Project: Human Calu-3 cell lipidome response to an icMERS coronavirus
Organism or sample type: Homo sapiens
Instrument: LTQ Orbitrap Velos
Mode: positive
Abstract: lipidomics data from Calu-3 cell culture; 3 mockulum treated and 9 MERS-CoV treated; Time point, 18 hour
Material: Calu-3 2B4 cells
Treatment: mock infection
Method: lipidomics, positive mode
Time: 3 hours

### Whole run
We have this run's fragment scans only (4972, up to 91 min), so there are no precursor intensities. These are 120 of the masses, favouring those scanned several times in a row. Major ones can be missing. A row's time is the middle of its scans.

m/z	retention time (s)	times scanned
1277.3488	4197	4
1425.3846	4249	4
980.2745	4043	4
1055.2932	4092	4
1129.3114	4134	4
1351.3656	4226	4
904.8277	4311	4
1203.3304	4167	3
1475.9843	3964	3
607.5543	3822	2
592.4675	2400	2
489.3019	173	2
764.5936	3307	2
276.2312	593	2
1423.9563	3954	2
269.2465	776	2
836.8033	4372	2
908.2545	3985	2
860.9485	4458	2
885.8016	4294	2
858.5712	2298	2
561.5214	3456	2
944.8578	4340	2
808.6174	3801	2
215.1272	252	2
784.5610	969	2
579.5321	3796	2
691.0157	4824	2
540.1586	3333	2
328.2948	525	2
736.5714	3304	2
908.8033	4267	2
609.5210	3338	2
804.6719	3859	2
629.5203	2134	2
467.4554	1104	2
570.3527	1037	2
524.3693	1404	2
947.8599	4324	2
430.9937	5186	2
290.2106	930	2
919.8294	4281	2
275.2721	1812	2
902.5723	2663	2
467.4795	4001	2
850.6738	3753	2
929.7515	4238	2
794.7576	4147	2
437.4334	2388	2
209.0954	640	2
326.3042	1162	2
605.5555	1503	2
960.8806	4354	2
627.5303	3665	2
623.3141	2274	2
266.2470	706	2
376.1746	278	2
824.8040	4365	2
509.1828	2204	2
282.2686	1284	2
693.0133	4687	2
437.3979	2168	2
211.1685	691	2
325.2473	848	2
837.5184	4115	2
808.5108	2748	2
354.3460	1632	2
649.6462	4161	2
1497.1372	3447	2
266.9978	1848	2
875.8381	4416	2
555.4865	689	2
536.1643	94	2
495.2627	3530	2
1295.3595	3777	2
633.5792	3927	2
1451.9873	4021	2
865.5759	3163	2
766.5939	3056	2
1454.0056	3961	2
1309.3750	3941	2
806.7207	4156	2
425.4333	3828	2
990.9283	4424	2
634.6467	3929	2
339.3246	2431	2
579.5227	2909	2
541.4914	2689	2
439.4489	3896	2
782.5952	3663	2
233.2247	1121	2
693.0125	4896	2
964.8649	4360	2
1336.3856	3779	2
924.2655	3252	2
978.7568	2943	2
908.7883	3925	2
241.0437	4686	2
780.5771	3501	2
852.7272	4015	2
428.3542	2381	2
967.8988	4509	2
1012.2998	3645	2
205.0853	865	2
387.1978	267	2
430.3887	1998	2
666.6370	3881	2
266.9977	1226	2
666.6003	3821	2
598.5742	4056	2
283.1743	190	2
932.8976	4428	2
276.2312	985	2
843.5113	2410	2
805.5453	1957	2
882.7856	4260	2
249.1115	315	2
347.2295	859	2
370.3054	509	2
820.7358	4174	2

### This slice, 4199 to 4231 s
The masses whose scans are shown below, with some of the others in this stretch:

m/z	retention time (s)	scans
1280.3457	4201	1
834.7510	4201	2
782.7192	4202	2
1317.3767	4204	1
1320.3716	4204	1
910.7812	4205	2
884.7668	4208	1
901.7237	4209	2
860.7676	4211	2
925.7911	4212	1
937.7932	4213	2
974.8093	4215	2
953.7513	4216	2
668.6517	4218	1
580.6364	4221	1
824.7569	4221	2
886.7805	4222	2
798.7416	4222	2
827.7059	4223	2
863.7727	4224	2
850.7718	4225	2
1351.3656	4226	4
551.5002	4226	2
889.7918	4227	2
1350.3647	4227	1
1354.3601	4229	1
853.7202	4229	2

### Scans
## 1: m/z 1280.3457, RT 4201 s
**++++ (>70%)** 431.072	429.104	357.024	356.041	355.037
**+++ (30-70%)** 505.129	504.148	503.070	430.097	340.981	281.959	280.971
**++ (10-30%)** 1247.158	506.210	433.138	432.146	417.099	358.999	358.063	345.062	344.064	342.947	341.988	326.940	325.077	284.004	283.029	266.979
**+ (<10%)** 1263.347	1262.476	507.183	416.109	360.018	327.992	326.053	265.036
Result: Likely siloxane background ion. This scan alone may not settle the call. Confidence 0.93.

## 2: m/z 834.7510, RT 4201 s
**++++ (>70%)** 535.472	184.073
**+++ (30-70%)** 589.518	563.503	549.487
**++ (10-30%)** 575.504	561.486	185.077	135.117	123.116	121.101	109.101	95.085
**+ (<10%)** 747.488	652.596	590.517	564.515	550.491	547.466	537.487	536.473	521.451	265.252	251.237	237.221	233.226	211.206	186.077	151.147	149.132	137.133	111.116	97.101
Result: triacylglycerol; TG 49:2; C52H96O6; [M+NH4]+. Only the total of carbons and double bonds is known.
Annotated peaks: 589.518 = C38H69O4+; 575.504 = C37H67O4+; 563.503 = C36H67O4+; 561.486 = C36H65O4+; 549.487 = C35H65O4+; 537.487 = C34H65O4+; 535.472 = C34H63O4+; 265.252 = C18H33O+; 251.237 = C17H31O+; 237.221 = C16H29O+; 211.206 = C14H27O+; 149.132 = C11H17+; 137.133 = C10H17+; 135.117 = C10H15+; 123.116 = C9H15+; 121.101 = C9H13+; 111.116 = C8H15+; 109.101 = C8H13+; 97.101 = C7H13+; 95.085 = C7H11+

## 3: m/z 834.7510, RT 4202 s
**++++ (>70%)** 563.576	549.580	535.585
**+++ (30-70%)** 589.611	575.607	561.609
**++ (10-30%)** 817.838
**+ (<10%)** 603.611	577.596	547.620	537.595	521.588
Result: Tentative composition C52H100NO6+.

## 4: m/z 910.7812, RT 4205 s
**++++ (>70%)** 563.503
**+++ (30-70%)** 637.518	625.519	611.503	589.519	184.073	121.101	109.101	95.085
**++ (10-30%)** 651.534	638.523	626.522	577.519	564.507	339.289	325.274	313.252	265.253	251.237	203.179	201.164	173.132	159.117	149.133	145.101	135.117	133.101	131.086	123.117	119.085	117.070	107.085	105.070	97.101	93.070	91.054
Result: Lipid: TG 55:6 (C58H100O6, [M+NH4]+).
Annotated peaks: 651.534 = C43H71O4+; 637.518 = C42H69O4+; 625.519 = C41H69O4+; 611.503 = C40H67O4+; 589.519 = C38H69O4+; 577.519 = C37H69O4+; 563.503 = C36H67O4+; 339.289 = C21H39O3+; 325.274 = C20H37O3+; 313.252 = C22H33O+; 265.253 = C18H33O+; 251.237 = C17H31O+; 203.179 = C15H23+; 201.164 = C15H21+; 173.132 = C13H17+; 159.117 = C12H15+; 149.133 = C11H17+; 145.101 = C11H13+; 135.117 = C10H15+; 133.101 = C10H13+; 131.086 = C10H11+; 123.117 = C9H15+; 121.101 = C9H13+; 119.085 = C9H11+; 117.070 = C9H9+; 109.101 = C8H13+; 107.085 = C8H11+; 105.070 = C8H9+; 97.101 = C7H13+; 95.085 = C7H11+; 93.070 = C7H9+; 91.054 = C7H7+

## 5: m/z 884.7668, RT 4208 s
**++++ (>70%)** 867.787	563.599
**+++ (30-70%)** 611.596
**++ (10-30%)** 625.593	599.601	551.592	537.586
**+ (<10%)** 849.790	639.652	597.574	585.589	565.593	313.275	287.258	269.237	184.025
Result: The ion is C56H102NO6+. This scan alone may not settle the call. Confidence 0.93.
Annotated peaks: 625.593 = C43H77O2+; 611.596 = C39H79O4+; 599.601 = C41H77NO+•; 565.593 = C38H77O2+; 287.258 = C17H35O3+

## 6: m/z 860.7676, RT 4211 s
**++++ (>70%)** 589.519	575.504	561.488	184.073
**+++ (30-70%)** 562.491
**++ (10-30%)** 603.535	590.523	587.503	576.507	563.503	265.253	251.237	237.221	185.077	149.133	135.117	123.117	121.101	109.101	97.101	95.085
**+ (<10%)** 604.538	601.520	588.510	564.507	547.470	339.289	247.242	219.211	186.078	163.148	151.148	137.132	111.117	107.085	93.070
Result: triacylglycerol; TG 51:3; C54H98O6; [M+NH4]+.
Annotated peaks: 603.535 = C39H71O4+; 601.520 = C39H69O4+; 589.519 = C38H69O4+; 587.503 = C38H67O4+; 575.504 = C37H67O4+; 563.503 = C36H67O4+; 561.488 = C36H65O4+; 547.470 = C35H63O4+; 339.289 = C21H39O3+; 265.253 = C18H33O+; 251.237 = C17H31O+; 247.242 = C18H31+; 237.221 = C16H29O+; 219.211 = C16H27+; 163.148 = C12H19+; 151.148 = C11H19+; 149.133 = C11H17+; 137.132 = C10H17+; 135.117 = C10H15+; 123.117 = C9H15+; 121.101 = C9H13+; 111.117 = C8H15+; 109.101 = C8H13+; 107.085 = C8H11+; 97.101 = C7H13+; 95.085 = C7H11+; 93.070 = C7H9+

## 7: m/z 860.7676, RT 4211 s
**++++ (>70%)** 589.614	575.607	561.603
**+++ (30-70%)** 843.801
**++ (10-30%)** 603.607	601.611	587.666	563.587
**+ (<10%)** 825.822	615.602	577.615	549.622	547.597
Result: Tentative composition C54H102NO6+. This scan alone may not settle the call.

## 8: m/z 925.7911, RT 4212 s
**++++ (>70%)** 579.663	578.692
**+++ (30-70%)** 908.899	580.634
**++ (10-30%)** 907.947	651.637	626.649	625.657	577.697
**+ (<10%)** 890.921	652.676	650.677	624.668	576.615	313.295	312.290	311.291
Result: Tentative composition C58H105N2O6+. This ion alone may not settle the call.

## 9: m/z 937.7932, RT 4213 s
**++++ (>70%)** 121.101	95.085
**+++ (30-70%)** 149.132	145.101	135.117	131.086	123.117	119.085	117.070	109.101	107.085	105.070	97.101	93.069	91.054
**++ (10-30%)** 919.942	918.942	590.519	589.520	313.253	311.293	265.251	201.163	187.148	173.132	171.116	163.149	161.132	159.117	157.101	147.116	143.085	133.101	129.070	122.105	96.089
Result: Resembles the [M+NH4]+ spectrum of TG 57:7 (m/z 936.8015); the precursor differs by +N -CH. That gives C59H101NO6 ([M+NH4]+). The scaffold is a hypothesis.
Annotated peaks: 589.520 = C38H69O4+; 313.253 = C22H33O+; 201.163 = C15H21+; 187.148 = C14H19+; 173.132 = C13H17+; 171.116 = C13H15+; 163.149 = C12H19+; 161.132 = C12H17+; 159.117 = C12H15+; 149.132 = C11H17+; 147.116 = C11H15+; 145.101 = C11H13+; 135.117 = C10H15+; 133.101 = C10H13+; 131.086 = C10H11+; 129.070 = C10H9+; 123.117 = C9H15+; 121.101 = C9H13+; 119.085 = C9H11+; 117.070 = C9H9+; 109.101 = C8H13+; 107.085 = C8H11+; 105.070 = C8H9+; 97.101 = C7H13+; 95.085 = C7H11+; 93.069 = C7H9+; 91.054 = C7H7+

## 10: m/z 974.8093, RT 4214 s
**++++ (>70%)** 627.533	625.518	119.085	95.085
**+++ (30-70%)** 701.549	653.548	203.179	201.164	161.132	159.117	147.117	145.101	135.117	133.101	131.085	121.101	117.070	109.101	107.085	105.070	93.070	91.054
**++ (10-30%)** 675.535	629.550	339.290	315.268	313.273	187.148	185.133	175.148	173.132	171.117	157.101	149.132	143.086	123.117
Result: Lipid: TG 60:9 (C63H104O6, [M+NH4]+).
Annotated peaks: 701.549 = C47H73O4+; 675.535 = C45H71O4+; 653.548 = C43H73O4+; 629.550 = C41H73O4+; 627.533 = C41H71O4+; 625.518 = C41H69O4+; 339.290 = C21H39O3+; 315.268 = C22H35O+; 313.273 = C19H37O3+; 203.179 = C15H23+; 201.164 = C15H21+; 187.148 = C14H19+; 185.133 = C14H17+; 175.148 = C13H19+; 173.132 = C13H17+; 171.117 = C13H15+; 161.132 = C12H17+; 159.117 = C12H15+; 157.101 = C12H13+; 149.132 = C11H17+; 147.117 = C11H15+; 145.101 = C11H13+; 143.086 = C11H11+; 135.117 = C10H15+; 133.101 = C10H13+; 131.085 = C10H11+; 123.117 = C9H15+; 121.101 = C9H13+; 119.085 = C9H11+; 117.070 = C9H9+; 109.101 = C8H13+; 107.085 = C8H11+; 105.070 = C8H9+; 95.085 = C7H11+; 93.070 = C7H9+; 91.054 = C7H7+

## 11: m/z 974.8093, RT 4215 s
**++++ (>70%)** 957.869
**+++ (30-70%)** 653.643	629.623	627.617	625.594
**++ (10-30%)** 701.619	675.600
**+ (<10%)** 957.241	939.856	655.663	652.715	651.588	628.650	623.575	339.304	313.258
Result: Tentative composition C63H108NO6+. This scan alone may not settle the call.

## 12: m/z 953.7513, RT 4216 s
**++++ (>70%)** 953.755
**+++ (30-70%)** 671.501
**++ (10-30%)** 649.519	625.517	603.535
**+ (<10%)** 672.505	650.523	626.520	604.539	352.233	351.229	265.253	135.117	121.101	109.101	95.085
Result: Tentative composition C61H102NaO6+.
Annotated peaks: 953.755 = C61H102NaO6+ (precursor); 351.229 = C22H32NaO2+; 265.253 = C18H33O+; 135.117 = C10H15+; 121.101 = C9H13+; 109.101 = C8H13+; 95.085 = C7H11+

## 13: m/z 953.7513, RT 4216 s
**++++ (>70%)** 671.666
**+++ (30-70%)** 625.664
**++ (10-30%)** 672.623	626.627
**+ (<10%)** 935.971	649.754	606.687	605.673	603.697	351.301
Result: Tentative composition C61H102NaO6+.
Annotated peaks: 672.623 = C48H80O+•; 671.666 = C44H88NaO2+

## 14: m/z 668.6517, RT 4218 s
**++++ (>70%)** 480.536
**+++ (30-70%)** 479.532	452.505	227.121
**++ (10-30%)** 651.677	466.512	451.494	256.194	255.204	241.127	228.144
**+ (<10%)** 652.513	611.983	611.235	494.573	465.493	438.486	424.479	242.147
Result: Tentative composition C42H86NO4+. This scan alone may not settle the call.

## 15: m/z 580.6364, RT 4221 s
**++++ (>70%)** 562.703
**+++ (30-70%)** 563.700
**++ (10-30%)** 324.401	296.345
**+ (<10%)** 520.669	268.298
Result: Likely inorganic or metal-containing ion. This scan alone may not settle the call. Confidence 0.78.

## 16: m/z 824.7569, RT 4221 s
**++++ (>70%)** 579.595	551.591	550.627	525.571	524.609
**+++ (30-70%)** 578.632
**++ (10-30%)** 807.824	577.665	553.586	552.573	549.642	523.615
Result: Tentative composition C51H100NO6+. The selected precursor is its M+2 isotope peak.

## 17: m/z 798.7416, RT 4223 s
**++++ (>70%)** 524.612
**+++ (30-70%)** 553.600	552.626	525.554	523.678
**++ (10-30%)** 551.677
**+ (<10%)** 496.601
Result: Tentative composition C49H98NO6+. The selected precursor is its M+2 isotope peak.

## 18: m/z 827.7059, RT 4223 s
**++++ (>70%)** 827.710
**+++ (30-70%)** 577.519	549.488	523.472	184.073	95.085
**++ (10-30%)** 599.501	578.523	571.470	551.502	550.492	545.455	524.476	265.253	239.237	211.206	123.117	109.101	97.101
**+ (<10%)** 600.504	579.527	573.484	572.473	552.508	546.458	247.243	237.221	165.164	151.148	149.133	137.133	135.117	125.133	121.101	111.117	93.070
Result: Small ions: 151.148 C11H19+, 149.133 C11H17+, 137.133 C10H17+, 135.117 C10H15+, 123.117 C9H15+, 121.101 C9H13+, 111.117 C8H15+, 109.101 C8H13+, 97.101 C7H13+, 95.085 C7H11+.

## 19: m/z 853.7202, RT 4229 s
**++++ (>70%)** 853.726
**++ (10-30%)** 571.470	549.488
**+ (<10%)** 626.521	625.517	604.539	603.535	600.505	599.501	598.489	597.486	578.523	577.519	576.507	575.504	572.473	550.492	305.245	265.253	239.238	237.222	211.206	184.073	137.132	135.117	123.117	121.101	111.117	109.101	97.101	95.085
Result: Likely formula C53H98O6 ([M+Na]+, ion C53H98NaO6+). Confidence 0.94.
Annotated peaks: 853.726 = C53H98NaO6+ (precursor); 625.517 = C39H70NaO4+; 603.535 = C39H71O4+; 597.486 = C37H66NaO4+; 575.504 = C37H67O4+; 549.488 = C35H65O4+; 265.253 = C18H33O+; 239.238 = C16H31O+; 237.222 = C16H29O+; 135.117 = C10H15+; 123.117 = C9H15+; 121.101 = C9H13+; 109.101 = C8H13+; 97.101 = C7H13+; 95.085 = C7H11+

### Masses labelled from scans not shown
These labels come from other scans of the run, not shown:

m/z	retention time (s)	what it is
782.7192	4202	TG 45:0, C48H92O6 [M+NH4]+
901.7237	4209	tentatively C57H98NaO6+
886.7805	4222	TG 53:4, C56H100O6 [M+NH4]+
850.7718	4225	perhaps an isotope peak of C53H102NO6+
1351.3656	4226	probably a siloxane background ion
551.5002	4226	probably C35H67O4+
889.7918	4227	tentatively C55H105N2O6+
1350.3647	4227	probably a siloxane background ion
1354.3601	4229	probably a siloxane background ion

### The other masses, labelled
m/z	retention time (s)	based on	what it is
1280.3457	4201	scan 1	probably a siloxane background ion
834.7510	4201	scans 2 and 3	TG 49:2, C52H96O6 [M+NH4]+
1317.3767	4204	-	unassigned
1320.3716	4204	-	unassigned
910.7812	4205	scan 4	TG 55:6, C58H100O6 [M+NH4]+
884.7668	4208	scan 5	probably C56H102NO6+
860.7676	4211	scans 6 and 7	TG 51:3, C54H98O6 [M+NH4]+
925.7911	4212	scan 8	tentatively C58H105N2O6+
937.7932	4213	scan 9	probably C59H101NO6 [M+NH4]+
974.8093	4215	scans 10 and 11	TG 60:9, C63H104O6 [M+NH4]+
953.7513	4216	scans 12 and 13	tentatively C61H102NaO6+
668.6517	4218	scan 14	tentatively C42H86NO4+
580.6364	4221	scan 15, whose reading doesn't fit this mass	unassigned
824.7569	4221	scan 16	perhaps an isotope peak of C51H100NO6+
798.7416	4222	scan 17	perhaps an isotope peak of C49H98NO6+
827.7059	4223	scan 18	unassigned
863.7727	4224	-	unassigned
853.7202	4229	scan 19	probably C53H98O6 [M+Na]+